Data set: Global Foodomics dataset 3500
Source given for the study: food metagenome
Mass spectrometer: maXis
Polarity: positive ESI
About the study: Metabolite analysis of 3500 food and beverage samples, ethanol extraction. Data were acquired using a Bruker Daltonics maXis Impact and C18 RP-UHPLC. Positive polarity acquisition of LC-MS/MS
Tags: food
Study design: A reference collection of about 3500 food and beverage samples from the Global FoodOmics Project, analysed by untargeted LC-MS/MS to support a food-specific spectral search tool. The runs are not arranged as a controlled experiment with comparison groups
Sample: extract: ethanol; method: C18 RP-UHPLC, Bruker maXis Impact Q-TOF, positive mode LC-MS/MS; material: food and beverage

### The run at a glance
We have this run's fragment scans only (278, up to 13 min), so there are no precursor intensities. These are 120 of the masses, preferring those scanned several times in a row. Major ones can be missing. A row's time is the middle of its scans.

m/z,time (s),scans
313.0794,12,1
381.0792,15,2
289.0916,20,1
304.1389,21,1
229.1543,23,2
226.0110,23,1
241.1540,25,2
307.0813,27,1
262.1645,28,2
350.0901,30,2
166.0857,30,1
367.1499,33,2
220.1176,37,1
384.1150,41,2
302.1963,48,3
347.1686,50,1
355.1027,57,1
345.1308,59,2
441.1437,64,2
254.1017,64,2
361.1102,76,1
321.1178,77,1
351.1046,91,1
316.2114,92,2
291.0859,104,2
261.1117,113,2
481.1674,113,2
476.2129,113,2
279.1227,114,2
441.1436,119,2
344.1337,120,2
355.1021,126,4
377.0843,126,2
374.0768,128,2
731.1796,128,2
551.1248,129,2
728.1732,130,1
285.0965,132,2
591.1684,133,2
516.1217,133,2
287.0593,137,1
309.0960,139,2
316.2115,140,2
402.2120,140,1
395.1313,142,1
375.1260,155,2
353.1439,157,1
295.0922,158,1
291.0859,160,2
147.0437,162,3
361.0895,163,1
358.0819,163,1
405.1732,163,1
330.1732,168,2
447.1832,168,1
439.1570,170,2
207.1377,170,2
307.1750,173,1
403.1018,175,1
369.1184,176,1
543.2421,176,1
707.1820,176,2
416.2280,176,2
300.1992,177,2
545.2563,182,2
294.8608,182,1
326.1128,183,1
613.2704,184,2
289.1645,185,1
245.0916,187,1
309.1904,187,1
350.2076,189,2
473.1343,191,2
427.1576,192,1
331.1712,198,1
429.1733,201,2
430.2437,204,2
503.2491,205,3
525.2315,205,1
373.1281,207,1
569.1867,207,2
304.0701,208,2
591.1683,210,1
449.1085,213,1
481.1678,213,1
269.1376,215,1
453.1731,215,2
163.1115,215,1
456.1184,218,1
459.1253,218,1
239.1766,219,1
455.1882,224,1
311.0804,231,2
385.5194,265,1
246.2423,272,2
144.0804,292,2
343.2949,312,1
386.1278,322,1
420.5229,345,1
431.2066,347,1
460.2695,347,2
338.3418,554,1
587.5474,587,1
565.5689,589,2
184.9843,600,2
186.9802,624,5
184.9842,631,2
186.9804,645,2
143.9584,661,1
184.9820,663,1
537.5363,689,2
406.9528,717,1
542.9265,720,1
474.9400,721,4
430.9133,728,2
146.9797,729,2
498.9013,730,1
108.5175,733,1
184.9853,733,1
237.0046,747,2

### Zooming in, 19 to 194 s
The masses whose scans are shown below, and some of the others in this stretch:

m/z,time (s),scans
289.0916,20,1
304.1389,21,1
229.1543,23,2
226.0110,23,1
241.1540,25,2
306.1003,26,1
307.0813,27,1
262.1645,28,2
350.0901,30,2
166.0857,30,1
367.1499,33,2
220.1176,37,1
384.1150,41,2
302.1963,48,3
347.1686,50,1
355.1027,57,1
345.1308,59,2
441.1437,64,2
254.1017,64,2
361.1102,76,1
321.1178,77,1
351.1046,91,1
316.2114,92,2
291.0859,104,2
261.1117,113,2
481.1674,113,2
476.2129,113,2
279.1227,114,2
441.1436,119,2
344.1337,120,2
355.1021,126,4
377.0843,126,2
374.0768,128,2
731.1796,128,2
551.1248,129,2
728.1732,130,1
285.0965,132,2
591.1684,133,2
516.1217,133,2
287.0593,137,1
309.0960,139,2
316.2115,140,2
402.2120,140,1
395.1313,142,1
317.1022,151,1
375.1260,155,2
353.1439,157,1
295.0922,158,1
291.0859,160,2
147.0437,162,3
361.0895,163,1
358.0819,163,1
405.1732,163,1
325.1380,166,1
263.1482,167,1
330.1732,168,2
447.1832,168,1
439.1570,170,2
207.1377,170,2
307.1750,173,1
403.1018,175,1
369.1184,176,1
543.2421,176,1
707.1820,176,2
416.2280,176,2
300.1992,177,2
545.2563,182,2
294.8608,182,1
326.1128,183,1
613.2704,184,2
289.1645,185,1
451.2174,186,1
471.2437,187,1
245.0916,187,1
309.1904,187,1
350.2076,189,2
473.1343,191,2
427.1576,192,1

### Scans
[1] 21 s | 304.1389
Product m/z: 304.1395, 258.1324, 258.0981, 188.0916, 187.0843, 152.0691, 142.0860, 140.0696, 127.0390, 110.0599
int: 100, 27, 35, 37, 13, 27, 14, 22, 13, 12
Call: Fragment formulas: 258.1324 C12H20NO5+, 188.0916 C8H14NO4+, 152.0691 C8H10NO2+, 142.0860 C7H12NO2+, 140.0696 C7H10NO2+, 127.0390 C6H7O3+. C13H22NO7+; most likely C13H21NO7 as [M+H]+. No structure assigned.
Ranked candidates for C13H21NO7 [M+H]+: 0.43 Mycosporine glutamicol, COC1=C(NC(CO)CCC(=O)O)CC(O)(CO)CC1=O | 0.05 COC1=C(NC(C(=O)O)C(C)CO)CC(O)(CO)CC1=O (in silico) | 0.52 something else

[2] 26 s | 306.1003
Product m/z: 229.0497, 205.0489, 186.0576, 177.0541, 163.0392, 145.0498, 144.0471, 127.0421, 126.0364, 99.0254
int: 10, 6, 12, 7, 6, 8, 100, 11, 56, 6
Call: Fragment formulas: 144.0471 C6H10NOS+, 126.0364 C6H8NS+. C12H20NO6S+; most likely C12H19NO6S as [M+H]+. No structure assigned.
Ranked candidates for C12H19NO6S [M+H]+: 0.20 Cc1ncsc1CCOC1OC(CO)C(O)C(O)C1O (in silico) | 0.80 something else

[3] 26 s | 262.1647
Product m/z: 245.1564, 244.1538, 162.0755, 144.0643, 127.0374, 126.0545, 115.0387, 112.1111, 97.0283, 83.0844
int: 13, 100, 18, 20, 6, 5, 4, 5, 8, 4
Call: Fragments: 244.1538 C12H22NO4+, 162.0755 C6H12NO4+, 144.0643 C6H10NO3+. C12H24NO5+; most likely C12H23NO5 as [M+H]+. No structure assigned.
Ranked candidates for C12H23NO5 [M+H]+: 0.04 OC1COC(O)(CNC2CCCCC2)C(O)C1O (in silico) | 0.04 3-(cyclohexylamino)-6-(hydroxymethyl)oxane-2,4,5-triol, OCC1OC(O)C(NC2CCCCC2)C(O)C1O | 0.03 OCC1OC(O)(CNC2CCCCC2)C(O)C1O (in silico) | 0.03 2-(cyclohexylamino)-6-(hydroxymethyl)oxane-3,4,5-triol, OCC1OC(NC2CCCCC2)C(O)C(O)C1O | 0.03 2-(cyclohexylamino)-2-(hydroxymethyl)oxane-3,4,5-triol, OCC1(NC2CCCCC2)OCC(O)C(O)C1O | 0.83 something else

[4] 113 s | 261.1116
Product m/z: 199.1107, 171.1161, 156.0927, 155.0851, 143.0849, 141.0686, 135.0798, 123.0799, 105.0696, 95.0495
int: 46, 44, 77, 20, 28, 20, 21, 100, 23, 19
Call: Composition C15H17O4+; not identified further.

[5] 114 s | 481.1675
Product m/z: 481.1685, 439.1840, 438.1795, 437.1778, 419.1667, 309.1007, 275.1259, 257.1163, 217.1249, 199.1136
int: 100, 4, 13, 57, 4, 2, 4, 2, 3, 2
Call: Assigned product ions: 437.1778 C20H30NaO9+, 419.1667 C20H28NaO8+, 257.1163 C16H17O3+. C21H30NaO11+; most likely C21H30O11 as [M+Na]+. No structure assigned.

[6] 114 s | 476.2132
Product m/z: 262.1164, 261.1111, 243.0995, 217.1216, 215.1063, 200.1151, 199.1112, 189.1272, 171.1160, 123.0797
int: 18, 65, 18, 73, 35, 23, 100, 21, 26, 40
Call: Elutes with scan 5, and together they fit one molecule, C21H30O11, as [M+Na]+ there and [M+NH4]+ here. That would make the ion C21H34NO11+.
Ranked candidates for C21H30O11 [M+NH4]+: 0.20 CC(C=CC1(O)C2(C)CC(OC3OC(CO)C(O)C(O)C3O)CC1(C)C(=O)O2)=CC(=O)O | 0.15 CC1C(OC2OC(CO)C(O)C(O)C2O)CCC2(C)C(O)c3ccoc3C(O)(C(=O)O)C12 | 0.14 CC(C=CC1(O)C2(C)CC(OCC3OC(O)C(O)C(O)C3O)CC1(C)C(=O)O2)=CC(=O)O | 0.51 something else

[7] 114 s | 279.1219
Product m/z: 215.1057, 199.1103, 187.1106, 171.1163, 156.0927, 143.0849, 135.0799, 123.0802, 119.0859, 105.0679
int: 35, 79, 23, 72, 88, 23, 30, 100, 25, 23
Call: Peaks explained: 199.1103 C14H15O+, 171.1163 C13H15+, 123.0802 C8H11O+. C15H19O5+; most likely C15H18O5 as [M+H]+. No structure assigned.

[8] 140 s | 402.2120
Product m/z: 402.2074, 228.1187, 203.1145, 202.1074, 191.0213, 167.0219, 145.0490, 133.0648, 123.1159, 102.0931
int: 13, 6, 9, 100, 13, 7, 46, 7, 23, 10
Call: Assigned product ions: 202.1074 C9H16NO4+, 145.0490 C6H9O4+, 133.0648 C9H9O+, 123.1159 C9H15+. C19H32NO8+; most likely C19H31NO8 as [M+H]+. No structure assigned. Class: Carboxylic acids and derivatives.
Ranked candidates for C19H31NO8 [M+H]+: 0.22 CC1(C)CC(OC(=O)CCC(=O)O)CC(C)(C)N1CCOC(=O)CCC(=O)O (in silico) | 0.78 something else

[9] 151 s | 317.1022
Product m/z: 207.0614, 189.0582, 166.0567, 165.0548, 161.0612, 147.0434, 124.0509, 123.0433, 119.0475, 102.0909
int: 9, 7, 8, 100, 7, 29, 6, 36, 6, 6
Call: Assigned ions: 165.0548 C9H9O3+, 147.0434 C9H7O2+, 123.0433 C7H7O2+. C17H17O6+; most likely C17H16O6 as [M+H]+. No structure assigned.

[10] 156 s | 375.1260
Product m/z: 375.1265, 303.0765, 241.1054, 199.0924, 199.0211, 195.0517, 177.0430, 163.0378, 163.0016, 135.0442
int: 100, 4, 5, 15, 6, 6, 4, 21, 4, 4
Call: Assigned product ions: 241.1054 C12H17O5+, 199.0924 C8H16NaO4+, 199.0211 C6H8NaO6+, 163.0378 C9H7O3+. C14H24NaO10+; most likely C14H24O10 as [M+Na]+. No structure assigned.

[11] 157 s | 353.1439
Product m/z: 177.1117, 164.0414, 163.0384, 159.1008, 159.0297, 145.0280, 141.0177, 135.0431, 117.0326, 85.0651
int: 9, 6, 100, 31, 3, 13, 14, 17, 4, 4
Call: Comes out with scan 10, and together they fit one molecule, C14H24O10, as [M+Na]+ there and [M+H]+ here. The ion is then C14H25O10+.

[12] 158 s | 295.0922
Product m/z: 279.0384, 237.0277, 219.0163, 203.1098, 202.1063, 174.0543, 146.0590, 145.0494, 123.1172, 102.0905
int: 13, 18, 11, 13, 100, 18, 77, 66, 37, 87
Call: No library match. No formula scored well.

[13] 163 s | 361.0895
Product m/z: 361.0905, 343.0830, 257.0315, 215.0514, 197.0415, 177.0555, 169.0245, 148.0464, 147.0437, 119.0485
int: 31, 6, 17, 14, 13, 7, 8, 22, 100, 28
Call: [M+Na]+ of C16H18O8; a weak lead is O=C(C=Cc1ccc(O)cc1)OC1CC(O)(C(=O)O)CC(O)C1O or something close to it. Class: Organooxygen compounds. A better scan would help confirm this.
Ranked candidates for C16H18O8 [M+Na]+: 0.36 O=C(C=Cc1ccc(O)cc1)OC1CC(O)(C(=O)O)CC(O)C1O | 0.10 4-P-Coumaroylquinic acid, O=C(C=Cc1ccc(O)cc1)OC1C(O)CC(O)(C(=O)O)CC1O | 0.03 O=C(C=Cc1ccc(O)cc1)OC(=O)C1(O)CC(O)C(O)C(O)C1 | 0.51 something else

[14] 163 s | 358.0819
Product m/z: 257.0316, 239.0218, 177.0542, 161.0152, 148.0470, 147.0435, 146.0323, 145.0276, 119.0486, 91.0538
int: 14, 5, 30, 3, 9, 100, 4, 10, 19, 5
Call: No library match. No formula scored well.

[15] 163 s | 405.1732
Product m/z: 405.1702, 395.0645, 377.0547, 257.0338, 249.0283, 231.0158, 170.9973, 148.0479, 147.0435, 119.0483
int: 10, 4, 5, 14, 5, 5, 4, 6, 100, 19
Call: Assigned ions: 147.0435 C9H7O2+, 119.0483 C8H7O+. Ion formula probably C16H30NaO10+.

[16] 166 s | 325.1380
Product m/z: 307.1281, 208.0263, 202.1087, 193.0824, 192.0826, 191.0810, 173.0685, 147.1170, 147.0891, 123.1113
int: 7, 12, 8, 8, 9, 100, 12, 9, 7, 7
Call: Assigned product ions: 193.0824 C6H13N2O5+, 191.0810 C10H11N2O2+, 147.1170 C11H15+. [M+H]+ of C15H20N2O6; best candidate, uncertain: Quinoxalinedione + 2Methyl +, Cc1cc2[nH]c(=O)c(=O)n(CC(O)C(O)C(O)CO)c2cc1C. Class: Diazanaphthalenes.
Ranked candidates for C15H20N2O6 [M+H]+: 0.52 Quinoxalinedione + 2Methyl +, Cc1cc2[nH]c(=O)c(=O)n(CC(O)C(O)C(O)CO)c2cc1C | 0.03 Cc1cc2[nH]c(=O)c(=O)[nH]c2c(CC(O)C(O)C(O)CO)c1C | 0.45 something else

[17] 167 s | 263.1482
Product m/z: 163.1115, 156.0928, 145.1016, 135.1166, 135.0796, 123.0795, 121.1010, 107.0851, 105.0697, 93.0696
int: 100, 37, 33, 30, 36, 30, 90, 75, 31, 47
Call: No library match. Ranked ion formulas (unconfirmed): C12H23O6+ 0.70. Top candidate: [M+H]+ of C12H22O6. Assuming C12H23O6+: assigned ions: 163.1115 C11H15O+, 145.1016 C11H13+, 135.0796 C9H11O+, 121.1010 C9H13+, 107.0851 C8H11+, 93.0696 C7H9+.

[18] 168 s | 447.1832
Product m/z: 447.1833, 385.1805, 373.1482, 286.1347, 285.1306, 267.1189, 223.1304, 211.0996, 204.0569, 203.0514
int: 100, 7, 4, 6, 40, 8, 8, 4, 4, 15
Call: Fragment formulas: 267.1189 C12H20NaO5+, 203.0514 C6H12NaO6+. C18H32NaO11+; most likely C18H32O11 as [M+Na]+. No structure assigned.

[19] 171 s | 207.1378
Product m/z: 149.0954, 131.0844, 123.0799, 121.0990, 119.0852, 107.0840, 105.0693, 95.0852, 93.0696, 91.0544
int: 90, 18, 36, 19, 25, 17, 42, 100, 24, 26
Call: Fragments: 149.0954 C10H13O+, 105.0693 C8H9+, 95.0852 C7H11+. Composition C13H19O2+; not identified further.

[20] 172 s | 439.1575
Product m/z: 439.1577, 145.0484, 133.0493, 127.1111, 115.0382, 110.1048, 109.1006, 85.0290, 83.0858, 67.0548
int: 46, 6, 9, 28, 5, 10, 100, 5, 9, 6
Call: Ion formula probably C19H28NaO10+. Another ion of the same compound would help confirm this.

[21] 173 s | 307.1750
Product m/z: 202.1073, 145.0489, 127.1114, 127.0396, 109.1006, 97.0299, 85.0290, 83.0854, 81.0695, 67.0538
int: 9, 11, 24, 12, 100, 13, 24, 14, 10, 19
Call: Fragment formulas: 145.0489 C6H9O4+, 127.1114 C8H15O+, 109.1006 C8H13+, 85.0290 C4H5O2+, 83.0854 C6H11+, 67.0538 C5H7+. Composition C14H27O7+; not identified further.

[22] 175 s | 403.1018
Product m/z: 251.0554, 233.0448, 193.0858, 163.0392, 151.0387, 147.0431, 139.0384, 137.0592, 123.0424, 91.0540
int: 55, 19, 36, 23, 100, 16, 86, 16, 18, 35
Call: Assigned ions: 251.0554 C12H11O6+, 151.0387 C8H7O3+, 139.0384 C7H7O3+. C20H19O9+; most likely C20H18O9 as [M+H]+. No structure assigned.
Ranked candidates for C20H18O9 [M+H]+: 0.43 O=C1COC(Cc2c(O)cc(O)c3c2OC(c2ccc(O)c(O)c2)C(O)C3)=C1O | 0.18 O=C1COC(Cc2c(O)cc3c(c2O)CC(O)C(c2ccc(O)c(O)c2)O3)=C1O | 0.39 something else

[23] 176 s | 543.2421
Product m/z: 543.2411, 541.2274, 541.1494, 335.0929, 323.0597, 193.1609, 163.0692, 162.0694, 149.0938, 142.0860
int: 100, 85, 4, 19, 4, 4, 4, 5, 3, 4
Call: Ion formula probably C24H40NaO12+. Another ion of the same compound would help confirm this.

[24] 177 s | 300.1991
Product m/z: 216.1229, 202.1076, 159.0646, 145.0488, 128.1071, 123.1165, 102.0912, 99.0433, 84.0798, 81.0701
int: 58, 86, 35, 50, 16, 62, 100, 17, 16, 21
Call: Probably not a sample metabolite as such: magnesium adduct ion, MgC12H31NO4Na+.

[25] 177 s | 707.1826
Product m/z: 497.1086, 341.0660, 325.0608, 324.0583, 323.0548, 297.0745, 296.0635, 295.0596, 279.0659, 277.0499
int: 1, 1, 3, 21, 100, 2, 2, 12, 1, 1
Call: Assigned product ions: 323.0548 C18H11O6+, 295.0596 C17H11O5+. Ion formula probably C32H35O18+.

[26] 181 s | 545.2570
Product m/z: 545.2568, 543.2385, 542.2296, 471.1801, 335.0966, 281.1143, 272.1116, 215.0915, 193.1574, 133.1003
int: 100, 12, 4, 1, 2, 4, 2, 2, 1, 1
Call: Assigned product ions: 335.0966 C13H19O10+, 215.0915 C10H15O5+, 193.1574 C13H21O+. Ion formula probably C24H42NaO12+.

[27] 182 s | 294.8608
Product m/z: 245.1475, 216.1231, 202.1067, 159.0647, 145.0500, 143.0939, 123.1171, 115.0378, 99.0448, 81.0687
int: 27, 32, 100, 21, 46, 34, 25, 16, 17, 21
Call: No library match. No formula scored well.

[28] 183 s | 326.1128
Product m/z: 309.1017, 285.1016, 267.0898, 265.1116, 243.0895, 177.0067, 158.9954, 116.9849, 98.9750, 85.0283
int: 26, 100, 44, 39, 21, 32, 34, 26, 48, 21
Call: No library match. No formula scored well. Small ions: 85.0283 C4H5O2+.

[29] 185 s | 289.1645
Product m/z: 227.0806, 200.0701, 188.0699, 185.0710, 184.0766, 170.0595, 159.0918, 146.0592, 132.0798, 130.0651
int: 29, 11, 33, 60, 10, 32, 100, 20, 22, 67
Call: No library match. No formula scored well. Small ions: 132.0798 C9H10N+, 130.0651 C9H8N+. Possible markers: 130.0651 (indole methylene).

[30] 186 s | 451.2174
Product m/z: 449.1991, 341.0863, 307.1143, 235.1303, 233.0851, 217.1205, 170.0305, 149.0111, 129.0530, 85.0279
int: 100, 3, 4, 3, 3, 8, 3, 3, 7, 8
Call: Composition C20H35O11+; not identified further. A better scan would help confirm this.

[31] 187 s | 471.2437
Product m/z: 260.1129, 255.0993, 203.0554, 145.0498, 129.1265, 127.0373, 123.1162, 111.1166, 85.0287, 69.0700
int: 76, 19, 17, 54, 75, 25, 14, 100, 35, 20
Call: Fragments: 145.0498 C6H9O4+, 129.1265 C8H17O+, 111.1166 C8H15+, 85.0287 C4H5O2+. [M+H]+ of C20H38O12; a weak lead is CC(C)CCC(O)CCOC1OC(CO)C(O)C(O)C1OC1OC(CO)C(O)C(O)C1O or something close to it. Class: Fatty Acyls.

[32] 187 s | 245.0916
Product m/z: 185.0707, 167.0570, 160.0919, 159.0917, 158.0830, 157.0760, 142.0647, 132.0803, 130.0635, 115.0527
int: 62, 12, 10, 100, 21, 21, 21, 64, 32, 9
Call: Fragments: 185.0707 C11H9N2O+, 159.0917 C10H11N2+, 132.0803 C9H10N+. Composition C13H13N2O3+; not identified further. Class: Indoles and derivatives.

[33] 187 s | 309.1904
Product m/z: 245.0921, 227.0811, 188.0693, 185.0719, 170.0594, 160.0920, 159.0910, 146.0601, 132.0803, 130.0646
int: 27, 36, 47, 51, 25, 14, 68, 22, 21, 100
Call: Ion formula probably C14H29O7+. A better scan would help confirm this. Some main peaks are unassigned, so the spectrum may be mixed.

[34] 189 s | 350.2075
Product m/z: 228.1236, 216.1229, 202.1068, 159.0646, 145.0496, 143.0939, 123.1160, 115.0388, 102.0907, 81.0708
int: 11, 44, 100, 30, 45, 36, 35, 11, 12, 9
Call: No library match. Ranked ion formulas (unconfirmed): C18H28N3O4+ 0.47. Small ions: 123.1160 C9H15+, 115.0388 C5H7O3+.

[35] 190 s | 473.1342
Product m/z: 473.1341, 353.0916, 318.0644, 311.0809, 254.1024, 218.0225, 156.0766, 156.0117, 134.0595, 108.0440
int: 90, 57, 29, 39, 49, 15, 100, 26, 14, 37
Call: Fragments: 318.0644 C12H16NO7S+, 254.1024 C12H16NO5+, 156.0766 C6H10N3O2+, 156.0117 C6H6NO2S+, 134.0595 C8H8NO+, 108.0440 C6H6NO+. C18H25N4O9S+; most likely C18H24N4O9S as [M+H]+. No structure assigned.
Ranked candidates for C18H24N4O9S [M+H]+: 0.18 COc1cc(NS(=O)(=O)c2ccc(NC3OC(CO)C(O)C(O)C3O)cc2)nc(OC)n1 (in silico) | 0.82 something else

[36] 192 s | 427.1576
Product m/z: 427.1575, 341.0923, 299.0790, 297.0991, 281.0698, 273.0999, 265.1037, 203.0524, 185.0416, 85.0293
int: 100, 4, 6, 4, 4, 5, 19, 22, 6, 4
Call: Assigned product ions: 265.1037 C12H18NaO5+, 203.0524 C6H12NaO6+, 185.0416 C6H10NaO5+. C18H28NaO10+; most likely C18H28O10 as [M+Na]+. No structure assigned.

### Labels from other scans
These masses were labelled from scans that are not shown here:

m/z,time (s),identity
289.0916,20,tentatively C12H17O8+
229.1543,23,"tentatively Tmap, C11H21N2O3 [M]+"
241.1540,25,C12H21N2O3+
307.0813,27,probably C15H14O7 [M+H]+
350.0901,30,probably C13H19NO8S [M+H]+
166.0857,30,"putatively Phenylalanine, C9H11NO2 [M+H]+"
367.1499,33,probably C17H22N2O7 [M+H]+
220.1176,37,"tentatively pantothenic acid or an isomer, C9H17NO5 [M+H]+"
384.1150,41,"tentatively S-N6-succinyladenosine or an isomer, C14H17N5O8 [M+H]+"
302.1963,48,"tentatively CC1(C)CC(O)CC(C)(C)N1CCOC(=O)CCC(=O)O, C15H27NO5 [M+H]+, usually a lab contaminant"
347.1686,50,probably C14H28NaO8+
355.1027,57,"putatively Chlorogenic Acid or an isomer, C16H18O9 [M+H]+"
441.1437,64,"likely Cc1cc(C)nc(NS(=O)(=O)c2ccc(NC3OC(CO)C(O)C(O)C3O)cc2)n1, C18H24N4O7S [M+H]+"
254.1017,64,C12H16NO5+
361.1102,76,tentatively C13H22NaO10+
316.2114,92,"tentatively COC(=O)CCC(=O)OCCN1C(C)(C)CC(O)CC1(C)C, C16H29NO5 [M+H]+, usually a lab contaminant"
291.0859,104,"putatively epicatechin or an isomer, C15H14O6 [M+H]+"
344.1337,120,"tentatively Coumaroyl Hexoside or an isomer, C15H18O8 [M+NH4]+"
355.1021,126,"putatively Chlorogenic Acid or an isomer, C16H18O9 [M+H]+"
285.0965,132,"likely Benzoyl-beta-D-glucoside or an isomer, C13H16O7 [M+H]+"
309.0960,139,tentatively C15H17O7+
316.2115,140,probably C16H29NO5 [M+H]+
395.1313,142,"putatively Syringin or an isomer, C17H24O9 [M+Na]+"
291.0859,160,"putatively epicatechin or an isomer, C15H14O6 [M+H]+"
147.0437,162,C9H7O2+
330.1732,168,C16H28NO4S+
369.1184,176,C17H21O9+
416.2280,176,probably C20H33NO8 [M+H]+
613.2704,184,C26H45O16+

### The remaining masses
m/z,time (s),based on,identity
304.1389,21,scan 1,probably C13H21NO7 [M+H]+
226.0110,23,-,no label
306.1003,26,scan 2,probably C12H19NO6S [M+H]+
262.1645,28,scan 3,probably C12H23NO5 [M+H]+
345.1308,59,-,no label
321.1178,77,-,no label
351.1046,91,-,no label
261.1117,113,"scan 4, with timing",probably [M+H-H2O]+ of the molecule that gives 279.1227 (C15H18O5)
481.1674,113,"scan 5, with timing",probably [M+Na]+ of the molecule that gives 476.2129 (C21H30O11)
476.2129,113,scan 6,probably C21H30O11 [M+NH4]+
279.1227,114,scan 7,probably C15H18O5 [M+H]+
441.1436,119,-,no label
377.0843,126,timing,probably [M+Na]+ of the molecule that gives 355.1021 (putatively Chlorogenic Acid or an isomer)
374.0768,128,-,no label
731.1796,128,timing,probably [2M+Na]+ of the molecule that gives 355.1021 (putatively Chlorogenic Acid or an isomer)
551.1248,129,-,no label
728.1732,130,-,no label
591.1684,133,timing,probably [2M+Na]+ of the molecule that gives 285.0965 (likely Benzoyl-beta-D-glucoside or an isomer)
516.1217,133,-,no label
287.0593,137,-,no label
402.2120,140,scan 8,probably C19H31NO8 [M+H]+
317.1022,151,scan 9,probably C17H16O6 [M+H]+
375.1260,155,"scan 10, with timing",probably [M+Na]+ of the molecule that gives 353.1439 (C14H24O10)
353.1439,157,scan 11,probably C14H24O10 [M+H]+
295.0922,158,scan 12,no label
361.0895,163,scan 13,"tentatively O=C(C=Cc1ccc(O)cc1)OC1CC(O)(C(=O)O)CC(O)C1O or an isomer, C16H18O8 [M+Na]+"
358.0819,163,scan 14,no label
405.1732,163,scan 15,tentatively C16H30NaO10+
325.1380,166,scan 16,"tentatively Quinoxalinedione + 2Methyl +, C15H20N2O6 [M+H]+"
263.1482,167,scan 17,no label
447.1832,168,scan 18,probably C18H32O11 [M+Na]+
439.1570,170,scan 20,tentatively C19H28NaO10+
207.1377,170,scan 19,C13H19O2+
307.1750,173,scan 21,C14H27O7+
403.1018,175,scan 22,probably C20H18O9 [M+H]+
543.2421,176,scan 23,tentatively C24H40NaO12+
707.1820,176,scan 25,tentatively C32H35O18+
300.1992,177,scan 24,probably a magnesium adduct ion
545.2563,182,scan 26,tentatively C24H42NaO12+
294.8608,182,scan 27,no label
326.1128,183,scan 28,no label
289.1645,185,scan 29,no label
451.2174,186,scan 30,probably C20H35O11+
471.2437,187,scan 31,"tentatively CC(C)CCC(O)CCOC1OC(CO)C(O)C(O)C1OC1OC(CO)C(O)C(O)C1O or an isomer, C20H38O12 [M+H]+"
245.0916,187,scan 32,C13H13N2O3+
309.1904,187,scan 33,tentatively C14H29O7+ (the spectrum may be mixed)
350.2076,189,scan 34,no label
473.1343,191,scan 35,probably C18H24N4O9S [M+H]+
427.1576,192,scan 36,probably C18H28O10 [M+Na]+

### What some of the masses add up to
- At 113 s, 2 masses probably come from one molecule, C21H30O11: 476.2129 [M+NH4]+ and 481.1674 [M+Na]+.
- At 114 s, 2 masses probably come from one molecule, C15H18O5: 279.1227 [M+H]+ and 261.1117 [M+H-H2O]+.
- At 126 s, 3 masses probably come from one molecule, putatively Chlorogenic Acid or an isomer (C16H18O9): 355.1021 [M+H]+, 377.0843 [M+Na]+ and 731.1796 [2M+Na]+.
- At 132 s, 2 masses probably come from one molecule, likely Benzoyl-beta-D-glucoside or an isomer (C13H16O7): 285.0965 [M+H]+ and 591.1684 [2M+Na]+.
- At 157 s, 2 masses probably come from one molecule, C14H24O10: 353.1439 [M+H]+ and 375.1260 [M+Na]+.